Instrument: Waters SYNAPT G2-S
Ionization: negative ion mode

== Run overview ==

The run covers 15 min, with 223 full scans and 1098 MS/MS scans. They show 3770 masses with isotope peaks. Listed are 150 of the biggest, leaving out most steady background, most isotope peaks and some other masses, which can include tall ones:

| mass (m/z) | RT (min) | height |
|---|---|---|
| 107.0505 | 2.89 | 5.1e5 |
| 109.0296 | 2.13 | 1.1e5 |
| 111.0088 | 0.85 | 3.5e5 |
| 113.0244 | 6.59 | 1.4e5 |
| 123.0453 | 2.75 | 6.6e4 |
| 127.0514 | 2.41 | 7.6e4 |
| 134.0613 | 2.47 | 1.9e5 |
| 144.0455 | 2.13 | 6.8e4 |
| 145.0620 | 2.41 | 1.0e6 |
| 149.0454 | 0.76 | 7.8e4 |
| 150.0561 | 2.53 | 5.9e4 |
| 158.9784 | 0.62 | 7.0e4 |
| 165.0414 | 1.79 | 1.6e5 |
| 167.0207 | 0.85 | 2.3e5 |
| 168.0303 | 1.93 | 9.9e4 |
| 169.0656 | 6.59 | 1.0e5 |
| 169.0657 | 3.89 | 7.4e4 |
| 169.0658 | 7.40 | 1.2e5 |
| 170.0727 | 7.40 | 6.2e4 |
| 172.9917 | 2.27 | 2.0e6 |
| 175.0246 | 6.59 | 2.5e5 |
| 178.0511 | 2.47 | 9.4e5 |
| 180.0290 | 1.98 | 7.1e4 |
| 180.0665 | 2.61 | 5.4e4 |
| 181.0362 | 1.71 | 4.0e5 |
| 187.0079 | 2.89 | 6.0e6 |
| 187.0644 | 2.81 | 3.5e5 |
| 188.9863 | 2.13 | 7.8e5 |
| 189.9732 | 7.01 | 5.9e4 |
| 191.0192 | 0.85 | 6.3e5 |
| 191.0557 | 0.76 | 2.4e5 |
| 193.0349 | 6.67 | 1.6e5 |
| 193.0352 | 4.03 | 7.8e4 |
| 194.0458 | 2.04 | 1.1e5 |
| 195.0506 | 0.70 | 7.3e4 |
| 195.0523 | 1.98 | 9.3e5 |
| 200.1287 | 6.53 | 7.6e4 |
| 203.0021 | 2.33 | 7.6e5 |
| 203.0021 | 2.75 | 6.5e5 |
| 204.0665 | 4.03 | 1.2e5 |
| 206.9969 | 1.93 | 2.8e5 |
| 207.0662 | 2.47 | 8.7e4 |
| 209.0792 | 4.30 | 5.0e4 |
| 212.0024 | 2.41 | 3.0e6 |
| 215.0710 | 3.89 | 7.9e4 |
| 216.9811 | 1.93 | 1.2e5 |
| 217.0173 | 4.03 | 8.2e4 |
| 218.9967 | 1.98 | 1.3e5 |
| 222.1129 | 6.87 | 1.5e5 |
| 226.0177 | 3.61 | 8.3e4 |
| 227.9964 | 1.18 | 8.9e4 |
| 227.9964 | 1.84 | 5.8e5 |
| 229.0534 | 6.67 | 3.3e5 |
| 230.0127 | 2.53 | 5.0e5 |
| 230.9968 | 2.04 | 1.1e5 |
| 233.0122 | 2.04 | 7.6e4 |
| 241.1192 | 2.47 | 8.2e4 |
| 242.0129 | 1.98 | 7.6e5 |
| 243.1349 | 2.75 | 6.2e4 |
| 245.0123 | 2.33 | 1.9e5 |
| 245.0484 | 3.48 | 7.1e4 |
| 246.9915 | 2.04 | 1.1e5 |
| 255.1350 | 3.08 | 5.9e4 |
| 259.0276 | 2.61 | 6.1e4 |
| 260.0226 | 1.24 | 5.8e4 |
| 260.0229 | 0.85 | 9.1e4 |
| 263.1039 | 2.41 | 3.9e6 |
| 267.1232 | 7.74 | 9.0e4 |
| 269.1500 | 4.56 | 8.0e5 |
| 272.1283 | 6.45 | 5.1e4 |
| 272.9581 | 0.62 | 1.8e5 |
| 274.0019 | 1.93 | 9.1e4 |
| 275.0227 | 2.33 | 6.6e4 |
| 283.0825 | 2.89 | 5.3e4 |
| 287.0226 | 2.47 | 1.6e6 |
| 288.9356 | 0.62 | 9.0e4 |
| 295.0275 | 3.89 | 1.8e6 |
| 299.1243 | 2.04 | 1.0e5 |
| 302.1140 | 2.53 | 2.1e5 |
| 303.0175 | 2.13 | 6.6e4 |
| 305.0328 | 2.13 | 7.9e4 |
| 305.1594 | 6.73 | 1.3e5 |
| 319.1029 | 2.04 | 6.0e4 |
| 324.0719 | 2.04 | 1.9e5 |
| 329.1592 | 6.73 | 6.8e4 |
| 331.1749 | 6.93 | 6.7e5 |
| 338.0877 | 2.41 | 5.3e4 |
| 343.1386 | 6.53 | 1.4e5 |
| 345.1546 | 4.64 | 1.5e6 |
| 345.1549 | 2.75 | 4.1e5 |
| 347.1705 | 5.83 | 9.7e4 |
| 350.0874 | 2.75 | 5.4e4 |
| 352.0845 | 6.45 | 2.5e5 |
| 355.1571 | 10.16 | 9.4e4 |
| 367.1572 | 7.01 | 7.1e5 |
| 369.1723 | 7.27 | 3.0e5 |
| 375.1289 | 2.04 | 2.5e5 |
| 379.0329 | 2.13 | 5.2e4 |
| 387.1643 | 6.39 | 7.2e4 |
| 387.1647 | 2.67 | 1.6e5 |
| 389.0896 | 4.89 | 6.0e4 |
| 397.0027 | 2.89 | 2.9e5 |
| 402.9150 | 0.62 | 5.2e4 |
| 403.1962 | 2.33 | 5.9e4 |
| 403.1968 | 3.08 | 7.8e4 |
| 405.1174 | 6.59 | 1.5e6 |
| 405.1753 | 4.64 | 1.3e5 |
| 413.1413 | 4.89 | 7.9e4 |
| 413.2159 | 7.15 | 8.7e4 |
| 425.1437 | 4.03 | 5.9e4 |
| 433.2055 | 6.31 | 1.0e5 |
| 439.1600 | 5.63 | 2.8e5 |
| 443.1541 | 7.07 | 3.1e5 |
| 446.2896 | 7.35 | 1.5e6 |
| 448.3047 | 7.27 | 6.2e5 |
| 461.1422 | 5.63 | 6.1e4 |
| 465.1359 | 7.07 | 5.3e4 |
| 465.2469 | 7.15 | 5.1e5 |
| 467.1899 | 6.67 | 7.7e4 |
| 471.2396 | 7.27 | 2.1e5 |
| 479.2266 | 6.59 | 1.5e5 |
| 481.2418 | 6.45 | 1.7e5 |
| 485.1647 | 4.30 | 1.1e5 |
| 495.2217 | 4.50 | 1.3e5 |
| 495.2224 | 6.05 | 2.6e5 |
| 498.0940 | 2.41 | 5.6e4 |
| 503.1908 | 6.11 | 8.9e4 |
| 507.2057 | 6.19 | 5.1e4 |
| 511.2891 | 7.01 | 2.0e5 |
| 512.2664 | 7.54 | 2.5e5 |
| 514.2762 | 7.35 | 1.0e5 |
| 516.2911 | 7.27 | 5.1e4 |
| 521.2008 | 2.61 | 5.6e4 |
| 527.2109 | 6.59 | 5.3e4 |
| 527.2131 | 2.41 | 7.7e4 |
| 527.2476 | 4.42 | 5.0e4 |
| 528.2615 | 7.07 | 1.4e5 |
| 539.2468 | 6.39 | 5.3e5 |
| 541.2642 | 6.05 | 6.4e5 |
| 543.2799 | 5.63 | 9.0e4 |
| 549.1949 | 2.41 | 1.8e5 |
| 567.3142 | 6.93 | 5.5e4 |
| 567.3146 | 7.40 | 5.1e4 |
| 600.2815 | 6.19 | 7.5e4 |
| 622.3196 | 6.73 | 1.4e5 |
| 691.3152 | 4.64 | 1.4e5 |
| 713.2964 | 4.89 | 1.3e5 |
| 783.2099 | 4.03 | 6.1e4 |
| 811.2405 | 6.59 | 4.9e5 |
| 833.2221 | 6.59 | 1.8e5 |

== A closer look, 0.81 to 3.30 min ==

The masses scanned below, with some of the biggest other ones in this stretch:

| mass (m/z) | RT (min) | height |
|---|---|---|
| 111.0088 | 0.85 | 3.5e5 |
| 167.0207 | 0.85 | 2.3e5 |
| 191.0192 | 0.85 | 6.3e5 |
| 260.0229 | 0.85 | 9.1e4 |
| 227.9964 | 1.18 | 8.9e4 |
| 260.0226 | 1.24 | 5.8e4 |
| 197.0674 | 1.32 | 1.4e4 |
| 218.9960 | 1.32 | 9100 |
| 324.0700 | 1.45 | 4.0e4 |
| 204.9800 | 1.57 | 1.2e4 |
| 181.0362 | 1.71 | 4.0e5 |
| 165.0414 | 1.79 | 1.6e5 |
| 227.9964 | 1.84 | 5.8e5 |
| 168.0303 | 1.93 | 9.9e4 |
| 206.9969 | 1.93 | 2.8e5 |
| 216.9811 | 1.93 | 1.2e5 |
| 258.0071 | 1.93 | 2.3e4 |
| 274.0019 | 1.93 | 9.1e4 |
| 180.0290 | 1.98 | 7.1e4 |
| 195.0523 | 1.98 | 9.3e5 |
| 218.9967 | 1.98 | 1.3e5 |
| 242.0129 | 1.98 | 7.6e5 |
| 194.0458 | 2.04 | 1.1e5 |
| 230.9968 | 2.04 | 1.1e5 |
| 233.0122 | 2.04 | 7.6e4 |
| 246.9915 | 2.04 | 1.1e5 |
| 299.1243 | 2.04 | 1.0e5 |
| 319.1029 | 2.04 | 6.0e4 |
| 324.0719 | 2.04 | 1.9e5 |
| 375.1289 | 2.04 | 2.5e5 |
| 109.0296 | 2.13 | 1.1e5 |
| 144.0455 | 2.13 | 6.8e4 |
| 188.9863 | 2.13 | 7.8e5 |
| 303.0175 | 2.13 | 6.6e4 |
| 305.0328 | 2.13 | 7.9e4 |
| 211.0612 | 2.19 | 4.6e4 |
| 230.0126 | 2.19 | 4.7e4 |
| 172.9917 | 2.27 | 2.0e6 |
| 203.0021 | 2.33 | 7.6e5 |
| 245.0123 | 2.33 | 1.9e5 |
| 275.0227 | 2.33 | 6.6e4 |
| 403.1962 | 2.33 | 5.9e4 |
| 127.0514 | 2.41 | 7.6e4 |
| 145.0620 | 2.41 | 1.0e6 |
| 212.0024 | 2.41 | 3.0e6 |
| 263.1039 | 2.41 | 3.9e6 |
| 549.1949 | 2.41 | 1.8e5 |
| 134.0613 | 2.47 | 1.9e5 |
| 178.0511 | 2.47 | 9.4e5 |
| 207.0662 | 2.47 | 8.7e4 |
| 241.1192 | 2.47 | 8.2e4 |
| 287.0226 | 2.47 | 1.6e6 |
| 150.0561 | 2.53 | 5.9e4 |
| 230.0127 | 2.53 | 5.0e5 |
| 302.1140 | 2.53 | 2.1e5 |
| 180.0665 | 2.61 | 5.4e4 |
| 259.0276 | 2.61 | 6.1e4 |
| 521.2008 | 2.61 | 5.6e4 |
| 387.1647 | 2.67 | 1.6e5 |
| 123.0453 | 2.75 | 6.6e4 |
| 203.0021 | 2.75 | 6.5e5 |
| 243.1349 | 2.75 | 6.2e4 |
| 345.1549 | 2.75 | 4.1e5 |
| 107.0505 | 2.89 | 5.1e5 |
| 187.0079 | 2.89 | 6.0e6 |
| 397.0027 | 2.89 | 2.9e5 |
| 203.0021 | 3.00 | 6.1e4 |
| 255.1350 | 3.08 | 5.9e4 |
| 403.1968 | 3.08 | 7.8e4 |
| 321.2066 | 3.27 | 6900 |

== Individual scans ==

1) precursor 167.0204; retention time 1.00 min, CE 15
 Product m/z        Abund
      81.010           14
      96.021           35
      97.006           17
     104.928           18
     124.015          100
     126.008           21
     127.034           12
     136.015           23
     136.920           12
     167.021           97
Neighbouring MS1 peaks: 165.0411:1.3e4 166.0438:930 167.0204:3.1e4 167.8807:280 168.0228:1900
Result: Assigned product ions: 124.015 C4H2N3O2-, 97.006 C3HN2O2-, 96.021 C3H2N3O-. The ion is C5H3N4O3-.

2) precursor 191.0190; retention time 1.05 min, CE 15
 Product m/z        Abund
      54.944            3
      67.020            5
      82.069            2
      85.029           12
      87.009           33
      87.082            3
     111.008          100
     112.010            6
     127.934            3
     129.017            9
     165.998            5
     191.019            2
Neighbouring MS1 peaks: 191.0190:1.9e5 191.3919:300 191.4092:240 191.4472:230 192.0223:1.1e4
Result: Assigned ions: 111.008 C5H3O3-, 87.009 C3H3O3-, 85.029 C4H5O2-. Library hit: Citric acid; C6H8O7; [M-H]-; O=C(O)CC(O)(CC(=O)O)C(=O)O.

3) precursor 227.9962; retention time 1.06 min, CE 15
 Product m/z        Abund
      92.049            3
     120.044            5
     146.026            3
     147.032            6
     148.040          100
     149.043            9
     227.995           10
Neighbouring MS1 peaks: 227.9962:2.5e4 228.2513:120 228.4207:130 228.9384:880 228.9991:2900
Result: C8H6NO5S-; most likely C8H7NO5S as [M-H]-. No structure assigned.
Possible structures for C8H7NO5S [M-H]- (probability): (2-oxo-1,3-dihydroindol-5-yl) hydrogen sulfate, O=C1Cc2cc(OS(=O)(=O)O)ccc2N1 (0.22); (5-hydroxy-1H-indol-6-yl) hydrogen sulfate, O=S(=O)(O)Oc1cc2[nH]ccc2cc1O (0.07); O=C1Cc2ccc(OS(=O)(=O)O)cc2N1 (in silico) (0.04); not listed (0.67)

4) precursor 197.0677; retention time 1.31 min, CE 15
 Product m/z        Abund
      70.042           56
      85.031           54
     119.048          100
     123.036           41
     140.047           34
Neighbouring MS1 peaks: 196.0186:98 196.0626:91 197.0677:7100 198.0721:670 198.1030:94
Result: Tentative composition C7H9N4O3-. Possibly formed in the source.

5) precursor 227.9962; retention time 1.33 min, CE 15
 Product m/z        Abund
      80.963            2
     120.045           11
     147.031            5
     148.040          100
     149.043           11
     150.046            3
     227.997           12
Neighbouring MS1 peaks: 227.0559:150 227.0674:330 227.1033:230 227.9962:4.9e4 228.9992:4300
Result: Assigned ions: 148.040 C8H6NO2-, 120.045 C7H6NO-. C8H6NO5S-; most likely C8H7NO5S as [M-H]-. No structure assigned.
Possible structures for C8H7NO5S [M-H]- (probability): (2-oxo-1,3-dihydroindol-5-yl) hydrogen sulfate, O=C1Cc2cc(OS(=O)(=O)O)ccc2N1 (0.22); (5-hydroxy-1H-indol-6-yl) hydrogen sulfate, O=S(=O)(O)Oc1cc2[nH]ccc2cc1O (0.07); O=C1Cc2ccc(OS(=O)(=O)O)cc2N1 (in silico) (0.04); not listed (0.67)

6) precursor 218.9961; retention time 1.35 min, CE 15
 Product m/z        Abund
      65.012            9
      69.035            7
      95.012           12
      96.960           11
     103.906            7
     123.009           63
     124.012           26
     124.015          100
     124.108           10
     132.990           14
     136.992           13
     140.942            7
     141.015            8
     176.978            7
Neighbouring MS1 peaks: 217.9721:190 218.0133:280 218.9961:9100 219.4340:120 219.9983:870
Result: The ion is C7H7O6S-. This scan alone may not settle the call.

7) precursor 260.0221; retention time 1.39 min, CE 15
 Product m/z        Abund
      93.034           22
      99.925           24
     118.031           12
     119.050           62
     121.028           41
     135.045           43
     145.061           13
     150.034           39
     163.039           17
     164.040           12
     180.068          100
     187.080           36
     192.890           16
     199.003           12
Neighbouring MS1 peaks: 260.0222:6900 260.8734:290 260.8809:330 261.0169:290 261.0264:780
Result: The ion is C9H10NO6S-. This scan alone may not settle the call.

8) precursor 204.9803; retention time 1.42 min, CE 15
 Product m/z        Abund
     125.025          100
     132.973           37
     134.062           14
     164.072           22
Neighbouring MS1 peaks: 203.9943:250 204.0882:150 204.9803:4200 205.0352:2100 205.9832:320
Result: C6H5O6S-; most likely C6H6O6S as [M-H]-. No structure assigned.
Possible structures for C6H6O6S [M-H]- (probability): Pyrogallol-2-O-sulfate, O=S(=O)(O)Oc1c(O)cccc1O (0.05); Pyrogallol-1-O-sulphate, O=S(=O)(O)Oc1cccc(O)c1O (0.05); O=S(=O)(O)Oc1cc(O)cc(O)c1 (0.04); 3-Hydroxy-2-methyl-4-pyrone sulfate, Cc1occc(=O)c1OS(=O)(=O)O (0.03); not listed (0.83)

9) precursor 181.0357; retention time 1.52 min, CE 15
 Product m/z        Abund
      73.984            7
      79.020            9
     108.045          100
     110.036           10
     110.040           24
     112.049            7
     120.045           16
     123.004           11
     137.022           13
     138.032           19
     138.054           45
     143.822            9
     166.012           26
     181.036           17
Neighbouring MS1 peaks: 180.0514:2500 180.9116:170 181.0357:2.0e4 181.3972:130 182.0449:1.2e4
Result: Fragment formulas: 138.032 C5H4N3O2-, 110.036 C4H4N3O-. The ion is C6H5N4O3-. Class: Imidazopyrimidines.

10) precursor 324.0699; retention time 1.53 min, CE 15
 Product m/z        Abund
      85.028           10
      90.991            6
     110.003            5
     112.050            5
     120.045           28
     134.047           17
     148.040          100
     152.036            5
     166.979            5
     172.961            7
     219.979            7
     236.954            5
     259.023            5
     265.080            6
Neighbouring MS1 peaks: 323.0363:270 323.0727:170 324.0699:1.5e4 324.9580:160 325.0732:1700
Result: Tentative composition C14H14NO8-. This scan alone may not settle the call.

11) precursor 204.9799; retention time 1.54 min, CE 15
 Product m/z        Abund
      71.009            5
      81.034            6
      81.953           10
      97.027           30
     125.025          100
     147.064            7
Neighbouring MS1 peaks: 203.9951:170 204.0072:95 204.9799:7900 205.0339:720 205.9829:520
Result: Fragment formulas: 125.025 C6H5O3-, 81.034 C5H5O-. Tentative composition C6H5O6S-.
Possible structures for C6H6O6S [M-H]- (probability): 3-Hydroxy-2-methyl-4-pyrone sulfate, Cc1occc(=O)c1OS(=O)(=O)O (0.08); O=S(=O)(O)Oc1cc(O)cc(O)c1 (0.05); not listed (0.87)

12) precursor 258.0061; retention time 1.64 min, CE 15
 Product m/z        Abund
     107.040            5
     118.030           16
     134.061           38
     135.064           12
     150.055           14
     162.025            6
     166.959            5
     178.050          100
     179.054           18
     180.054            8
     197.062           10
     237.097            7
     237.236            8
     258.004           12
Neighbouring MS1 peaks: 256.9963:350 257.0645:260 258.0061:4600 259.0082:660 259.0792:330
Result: Tentative composition C9H8NO6S-. This scan alone may not settle the call.

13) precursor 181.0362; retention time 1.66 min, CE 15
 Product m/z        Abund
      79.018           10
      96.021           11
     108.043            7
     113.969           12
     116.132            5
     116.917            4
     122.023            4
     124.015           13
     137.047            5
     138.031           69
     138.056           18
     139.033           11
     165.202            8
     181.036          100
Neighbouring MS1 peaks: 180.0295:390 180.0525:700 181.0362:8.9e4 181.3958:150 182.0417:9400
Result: Assigned ions: 138.031 C5H4N3O2-, 124.015 C4H2N3O2-, 96.021 C3H2N3O-. The ion is C6H5N4O3-. Class: Imidazopyrimidines.

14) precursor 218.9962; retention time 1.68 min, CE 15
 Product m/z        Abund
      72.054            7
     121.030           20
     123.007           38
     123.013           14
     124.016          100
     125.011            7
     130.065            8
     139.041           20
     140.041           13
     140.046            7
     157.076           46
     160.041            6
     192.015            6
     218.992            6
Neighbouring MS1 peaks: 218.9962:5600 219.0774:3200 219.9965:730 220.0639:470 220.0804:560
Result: C7H7O6S-; most likely C7H8O6S as [M-H]-. No structure assigned. Class: Organic sulfuric acids and derivatives. This scan alone may not settle the call.
Possible structures for C7H8O6S [M-H]- (probability): Methylpyrogallol sulfate 1, COc1cccc(O)c1OS(=O)(=O)O (0.08); Methylpyrogallol sulfate 2, COc1cccc(OS(=O)(=O)O)c1O (0.06); 2-methylpyrogallol sulfate, COc1c(O)cccc1OS(=O)(=O)O (0.03); not listed (0.83)

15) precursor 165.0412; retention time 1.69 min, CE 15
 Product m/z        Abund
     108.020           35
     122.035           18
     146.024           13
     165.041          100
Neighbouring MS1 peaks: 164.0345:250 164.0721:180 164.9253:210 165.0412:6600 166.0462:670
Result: C6H5N4O2-; most likely C6H6N4O2 as [M-H]-. No structure assigned.
Possible structures for C6H6N4O2 [M-H]- (probability): 1-Methylxanthine, Cn1c(=O)[nH]c2nc[nH]c2c1=O (0.26); 1,4,6,7-tetrahydroimidazo[4,5-d][1,3]diazepine-5,8-dione, O=C1NCC(=O)c2[nH]cnc2N1 (0.07); 5-(4-hydroxy-1H-imidazol-5-yl)-1H-imidazol-4-ol, Oc1nc[nH]c1-c1[nH]cnc1O (0.07); not listed (0.60)

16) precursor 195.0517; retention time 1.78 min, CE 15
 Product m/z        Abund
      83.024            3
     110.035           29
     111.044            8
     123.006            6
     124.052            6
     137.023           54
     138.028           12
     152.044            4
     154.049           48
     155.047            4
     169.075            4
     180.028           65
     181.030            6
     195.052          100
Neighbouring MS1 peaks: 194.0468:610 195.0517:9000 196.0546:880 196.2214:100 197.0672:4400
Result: The ion is C7H7N4O3-. Class: Imidazopyrimidines.

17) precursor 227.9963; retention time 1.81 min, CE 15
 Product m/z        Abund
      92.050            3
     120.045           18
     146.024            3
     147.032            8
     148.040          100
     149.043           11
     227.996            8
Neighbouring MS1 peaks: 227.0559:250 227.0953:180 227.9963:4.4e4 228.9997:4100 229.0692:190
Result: Fragments: 148.040 C8H6NO2-, 120.045 C7H6NO-. The ion is C8H6NO5S-.

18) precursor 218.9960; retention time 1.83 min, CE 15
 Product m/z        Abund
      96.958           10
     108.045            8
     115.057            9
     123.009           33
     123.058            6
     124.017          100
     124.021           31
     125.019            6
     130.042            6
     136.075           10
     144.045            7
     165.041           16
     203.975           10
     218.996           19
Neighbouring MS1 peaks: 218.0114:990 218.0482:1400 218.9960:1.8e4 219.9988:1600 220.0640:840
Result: C7H7O6S-; most likely C7H8O6S as [M-H]-. No structure assigned.
Possible structures for C7H8O6S [M-H]- (probability): 3,4-dihydroxy-5-methoxybenzenesulfonic acid, COc1cc(S(=O)(=O)O)cc(O)c1O (0.14); 2-methylpyrogallol sulfate, COc1c(O)cccc1OS(=O)(=O)O (0.13); Methylpyrogallol sulfate 2, COc1cccc(OS(=O)(=O)O)c1O (0.09); Methylpyrogallol sulfate 1, COc1cccc(O)c1OS(=O)(=O)O (0.04); not listed (0.60)

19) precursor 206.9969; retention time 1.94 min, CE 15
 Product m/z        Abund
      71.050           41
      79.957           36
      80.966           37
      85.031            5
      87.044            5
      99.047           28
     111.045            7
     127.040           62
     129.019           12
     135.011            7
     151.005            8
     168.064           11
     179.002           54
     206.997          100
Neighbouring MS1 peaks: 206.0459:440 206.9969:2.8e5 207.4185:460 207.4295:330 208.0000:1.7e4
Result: Fragments: 179.002 C5H7O5S-, 127.040 C6H7O3-. C6H7O6S-; most likely C6H8O6S as [M-H]-. No structure assigned.
Possible structures for C6H8O6S [M-H]- (probability): furaneol sulfate, CC1=C(OS(=O)(=O)O)C(=O)C(C)O1 (0.34); 4.5-Dimethyl-3-hydroxy-2,5-dihydrofuran-2-one sulfate, CC1=C(OS(=O)(=O)O)C(=O)OC1C (0.05); not listed (0.61)

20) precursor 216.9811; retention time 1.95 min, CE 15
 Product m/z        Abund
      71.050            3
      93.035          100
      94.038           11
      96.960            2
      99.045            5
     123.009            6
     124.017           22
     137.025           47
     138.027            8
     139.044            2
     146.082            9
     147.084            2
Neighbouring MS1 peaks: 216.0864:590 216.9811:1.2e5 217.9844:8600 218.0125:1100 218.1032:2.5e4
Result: Fragment formulas: 137.025 C7H5O3-, 93.035 C6H5O-. Tentative composition C7H5O6S-.
Possible structures for C7H6O6S [M-H]- (probability): 4-Hydroxybenzoic acid sulfate, O=C(O)c1ccc(OS(=O)(=O)O)cc1 (0.11); 3-Hydroxybenzoic acid sulfate, O=C(O)c1cccc(OS(=O)(=O)O)c1 (0.10); not listed (0.79)

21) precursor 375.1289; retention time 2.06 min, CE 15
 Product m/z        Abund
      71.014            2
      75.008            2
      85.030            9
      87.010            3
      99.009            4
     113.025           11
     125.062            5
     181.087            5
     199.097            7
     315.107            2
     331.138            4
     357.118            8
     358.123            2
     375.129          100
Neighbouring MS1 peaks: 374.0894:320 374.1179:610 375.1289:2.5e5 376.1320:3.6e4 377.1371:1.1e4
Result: The ion is C16H23O10-.

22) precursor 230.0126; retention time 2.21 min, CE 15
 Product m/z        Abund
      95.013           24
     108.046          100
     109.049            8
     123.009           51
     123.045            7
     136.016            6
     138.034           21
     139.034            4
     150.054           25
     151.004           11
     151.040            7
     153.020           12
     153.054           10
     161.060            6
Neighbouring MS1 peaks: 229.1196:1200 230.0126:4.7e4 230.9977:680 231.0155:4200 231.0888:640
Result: Peaks explained: 108.046 C6H6NO-, 95.013 C5H3O2-. C8H8NO5S-; most likely C8H9NO5S as [M-H]-. No structure assigned.
Possible structures for C8H9NO5S [M-H]- (probability): 2-Hydroxyacetanilide sulfate, CC(=O)Nc1ccccc1OS(=O)(=O)O (0.10); Paracetamol sulfate, CC(=O)Nc1ccc(OS(=O)(=O)O)cc1 (0.09); CC(=O)Nc1ccc(S(=O)(=O)O)c(O)c1 (in silico) (0.04); not listed (0.77)

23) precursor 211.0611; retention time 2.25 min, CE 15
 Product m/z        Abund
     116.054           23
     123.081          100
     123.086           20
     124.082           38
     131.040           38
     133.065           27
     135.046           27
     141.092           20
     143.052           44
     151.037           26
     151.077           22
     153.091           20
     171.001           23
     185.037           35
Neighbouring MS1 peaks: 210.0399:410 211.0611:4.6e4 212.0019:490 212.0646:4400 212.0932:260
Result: Fragment formulas: 135.046 C8H7O2-, 133.065 C9H9O-, 123.081 C8H11O-. Tentative composition C10H11O5-. Much of the strong signal is not assigned to this ion.

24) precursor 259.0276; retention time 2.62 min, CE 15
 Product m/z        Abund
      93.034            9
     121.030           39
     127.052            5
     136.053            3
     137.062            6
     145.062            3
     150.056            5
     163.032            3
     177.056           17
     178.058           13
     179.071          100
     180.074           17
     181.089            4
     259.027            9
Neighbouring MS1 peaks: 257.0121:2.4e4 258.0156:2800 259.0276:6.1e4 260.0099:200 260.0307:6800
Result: Assigned product ions: 179.071 C10H11O3-, 121.030 C7H5O2-. C10H11O6S-; most likely C10H12O6S as [M-H]-. No structure assigned. Class: Organic sulfuric acids and derivatives.
Possible structures for C10H12O6S [M-H]- (probability): CC(=O)CCc1ccc(OS(=O)(=O)O)c(O)c1 (in silico) (0.06); CC(=O)CCc1ccc(O)c(OS(=O)(=O)O)c1 (in silico) (0.05); not listed (0.89)

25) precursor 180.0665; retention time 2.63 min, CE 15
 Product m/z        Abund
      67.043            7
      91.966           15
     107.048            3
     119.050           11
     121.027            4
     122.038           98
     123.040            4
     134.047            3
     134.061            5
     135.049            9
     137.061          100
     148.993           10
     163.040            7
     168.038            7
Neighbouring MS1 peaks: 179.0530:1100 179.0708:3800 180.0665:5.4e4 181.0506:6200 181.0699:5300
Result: Fragment formulas: 137.061 C8H9O2-, 119.050 C8H7O-. C9H10NO3-; most likely C9H11NO3 as [M-H]-. No structure assigned.

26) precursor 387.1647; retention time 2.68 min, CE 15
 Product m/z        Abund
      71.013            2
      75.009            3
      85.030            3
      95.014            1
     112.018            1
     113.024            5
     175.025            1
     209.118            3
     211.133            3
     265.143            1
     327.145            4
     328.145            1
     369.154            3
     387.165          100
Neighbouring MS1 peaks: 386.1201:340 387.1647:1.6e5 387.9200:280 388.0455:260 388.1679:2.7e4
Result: Assigned product ions: 327.145 C16H23O7-, 211.133 C12H19O3-, 113.024 C5H5O3-. The ion is C18H27O9-.

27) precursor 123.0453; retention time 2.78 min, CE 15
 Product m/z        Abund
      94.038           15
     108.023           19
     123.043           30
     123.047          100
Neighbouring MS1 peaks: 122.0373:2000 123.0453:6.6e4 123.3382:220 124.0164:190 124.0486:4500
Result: The ion is C7H7O2-. Possibly formed in the source.

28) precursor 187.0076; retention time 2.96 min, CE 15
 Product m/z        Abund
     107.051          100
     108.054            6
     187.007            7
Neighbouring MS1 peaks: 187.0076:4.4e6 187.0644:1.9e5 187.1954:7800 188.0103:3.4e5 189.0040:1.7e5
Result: The ion is C7H7O4S-. Class: Organic sulfuric acids and derivatives.

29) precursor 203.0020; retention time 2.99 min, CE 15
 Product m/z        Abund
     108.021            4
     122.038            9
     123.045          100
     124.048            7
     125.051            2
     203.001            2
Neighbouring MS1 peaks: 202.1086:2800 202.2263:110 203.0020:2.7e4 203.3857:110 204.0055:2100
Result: C7H7O5S-; most likely C7H8O5S as [M-H]-. No structure assigned. Class: Organic sulfuric acids and derivatives.
Possible structures for C7H8O5S [M-H]- (probability): 2-Methoxyphenol sulfate, COc1ccccc1OS(=O)(=O)O (0.26); 3-Methoxyphenol sulfate, COc1cccc(OS(=O)(=O)O)c1 (0.07); not listed (0.67)

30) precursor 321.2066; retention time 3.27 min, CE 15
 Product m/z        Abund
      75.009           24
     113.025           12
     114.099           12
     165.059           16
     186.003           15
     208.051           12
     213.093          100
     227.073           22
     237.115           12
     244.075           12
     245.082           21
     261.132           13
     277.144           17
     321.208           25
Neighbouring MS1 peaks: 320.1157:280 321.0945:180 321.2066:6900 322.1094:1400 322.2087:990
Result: Not annotated.

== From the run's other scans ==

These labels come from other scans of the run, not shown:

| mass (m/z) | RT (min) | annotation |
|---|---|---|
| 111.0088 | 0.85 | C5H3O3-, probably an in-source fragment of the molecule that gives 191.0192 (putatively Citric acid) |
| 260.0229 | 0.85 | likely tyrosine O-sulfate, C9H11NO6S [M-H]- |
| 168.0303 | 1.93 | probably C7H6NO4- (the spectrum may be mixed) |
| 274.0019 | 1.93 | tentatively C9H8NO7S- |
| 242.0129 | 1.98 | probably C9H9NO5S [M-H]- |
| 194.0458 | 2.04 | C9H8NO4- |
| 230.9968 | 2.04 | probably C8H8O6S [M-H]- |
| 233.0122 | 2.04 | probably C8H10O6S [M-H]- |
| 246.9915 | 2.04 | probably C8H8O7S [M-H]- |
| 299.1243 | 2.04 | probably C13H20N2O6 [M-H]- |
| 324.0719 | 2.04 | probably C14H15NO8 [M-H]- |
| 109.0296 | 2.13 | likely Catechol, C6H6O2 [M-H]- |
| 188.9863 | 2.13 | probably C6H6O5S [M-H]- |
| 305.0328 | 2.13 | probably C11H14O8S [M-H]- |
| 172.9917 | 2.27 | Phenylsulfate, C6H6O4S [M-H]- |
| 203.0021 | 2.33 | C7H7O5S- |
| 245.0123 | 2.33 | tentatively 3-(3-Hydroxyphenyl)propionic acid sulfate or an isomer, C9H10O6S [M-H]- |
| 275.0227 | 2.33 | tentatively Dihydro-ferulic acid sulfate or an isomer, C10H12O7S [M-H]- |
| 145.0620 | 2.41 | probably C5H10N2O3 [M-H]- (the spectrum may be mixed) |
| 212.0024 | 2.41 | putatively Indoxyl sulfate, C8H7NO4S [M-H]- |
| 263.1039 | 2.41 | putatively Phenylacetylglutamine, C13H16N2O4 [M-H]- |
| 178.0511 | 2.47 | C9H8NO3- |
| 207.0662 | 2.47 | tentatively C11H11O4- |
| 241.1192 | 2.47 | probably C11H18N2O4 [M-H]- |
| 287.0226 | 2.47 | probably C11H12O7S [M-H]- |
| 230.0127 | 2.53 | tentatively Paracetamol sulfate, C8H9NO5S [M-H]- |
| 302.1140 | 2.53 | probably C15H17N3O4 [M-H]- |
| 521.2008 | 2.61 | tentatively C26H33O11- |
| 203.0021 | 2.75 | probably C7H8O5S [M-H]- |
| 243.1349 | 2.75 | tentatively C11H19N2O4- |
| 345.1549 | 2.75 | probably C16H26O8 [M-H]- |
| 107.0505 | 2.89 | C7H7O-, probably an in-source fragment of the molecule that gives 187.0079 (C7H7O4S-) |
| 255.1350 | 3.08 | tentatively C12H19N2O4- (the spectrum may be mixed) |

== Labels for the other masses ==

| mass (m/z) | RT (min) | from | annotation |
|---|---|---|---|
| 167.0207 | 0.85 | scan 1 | C5H3N4O3- |
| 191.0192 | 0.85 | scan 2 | putatively Citric acid, C6H8O7 [M-H]- |
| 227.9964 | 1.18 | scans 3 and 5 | probably C8H7NO5S [M-H]- |
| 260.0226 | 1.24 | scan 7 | probably C9H10NO6S- |
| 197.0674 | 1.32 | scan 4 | tentatively C7H9N4O3- |
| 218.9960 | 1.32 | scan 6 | probably C7H7O6S- |
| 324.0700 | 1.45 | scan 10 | tentatively C14H14NO8- |
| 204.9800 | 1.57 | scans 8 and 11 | probably C6H6O6S [M-H]- |
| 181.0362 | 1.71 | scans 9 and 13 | C6H5N4O3- |
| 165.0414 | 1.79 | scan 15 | probably C6H6N4O2 [M-H]- |
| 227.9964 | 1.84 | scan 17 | C8H6NO5S- |
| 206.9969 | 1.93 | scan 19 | probably C6H8O6S [M-H]- |
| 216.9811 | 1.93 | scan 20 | tentatively C7H5O6S- |
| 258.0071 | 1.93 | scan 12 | tentatively C9H8NO6S- |
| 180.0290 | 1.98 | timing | probably an in-source fragment of the molecule that gives 195.0523 (C7H7N4O3-) |
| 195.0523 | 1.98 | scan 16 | C7H7N4O3- |
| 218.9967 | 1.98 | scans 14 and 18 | probably C7H8O6S [M-H]- |
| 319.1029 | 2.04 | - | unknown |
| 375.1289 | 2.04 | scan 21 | C16H23O10- |
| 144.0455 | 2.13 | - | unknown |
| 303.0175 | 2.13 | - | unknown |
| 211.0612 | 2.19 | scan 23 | tentatively C10H11O5- (the spectrum may be mixed) |
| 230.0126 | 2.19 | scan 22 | probably C8H9NO5S [M-H]- |
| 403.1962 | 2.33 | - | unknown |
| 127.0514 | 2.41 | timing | probably [M-H-H2O]- of the molecule that gives 145.0620 (C5H10N2O3) |
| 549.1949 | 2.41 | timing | probably [2M+Na-2H]- of the molecule that gives 263.1039 (putatively Phenylacetylglutamine) |
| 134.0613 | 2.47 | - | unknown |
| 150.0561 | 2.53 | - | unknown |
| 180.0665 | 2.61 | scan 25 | probably C9H11NO3 [M-H]- |
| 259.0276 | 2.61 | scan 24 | probably C10H12O6S [M-H]- |
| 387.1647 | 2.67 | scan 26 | C18H27O9- |
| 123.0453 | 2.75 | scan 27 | probably C7H7O2- |
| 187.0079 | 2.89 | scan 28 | C7H7O4S- |
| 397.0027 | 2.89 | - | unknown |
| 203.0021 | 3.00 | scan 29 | probably C7H8O5S [M-H]- |
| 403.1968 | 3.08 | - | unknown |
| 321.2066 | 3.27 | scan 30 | unknown |

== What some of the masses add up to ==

- At 0.85 min, 2 masses probably come from one molecule, putatively Citric acid (C6H8O7): 191.0192 [M-H]- and 111.0088 fragment.
- At 2.41 min, 2 masses probably come from one molecule, putatively Phenylacetylglutamine (C13H16N2O4): 263.1039 [M-H]- and 549.1949 [2M+Na-2H]-.
- At 2.41 min, 2 masses probably come from one molecule, C5H10N2O3: 145.0620 [M-H]- and 127.0514 [M-H-H2O]-.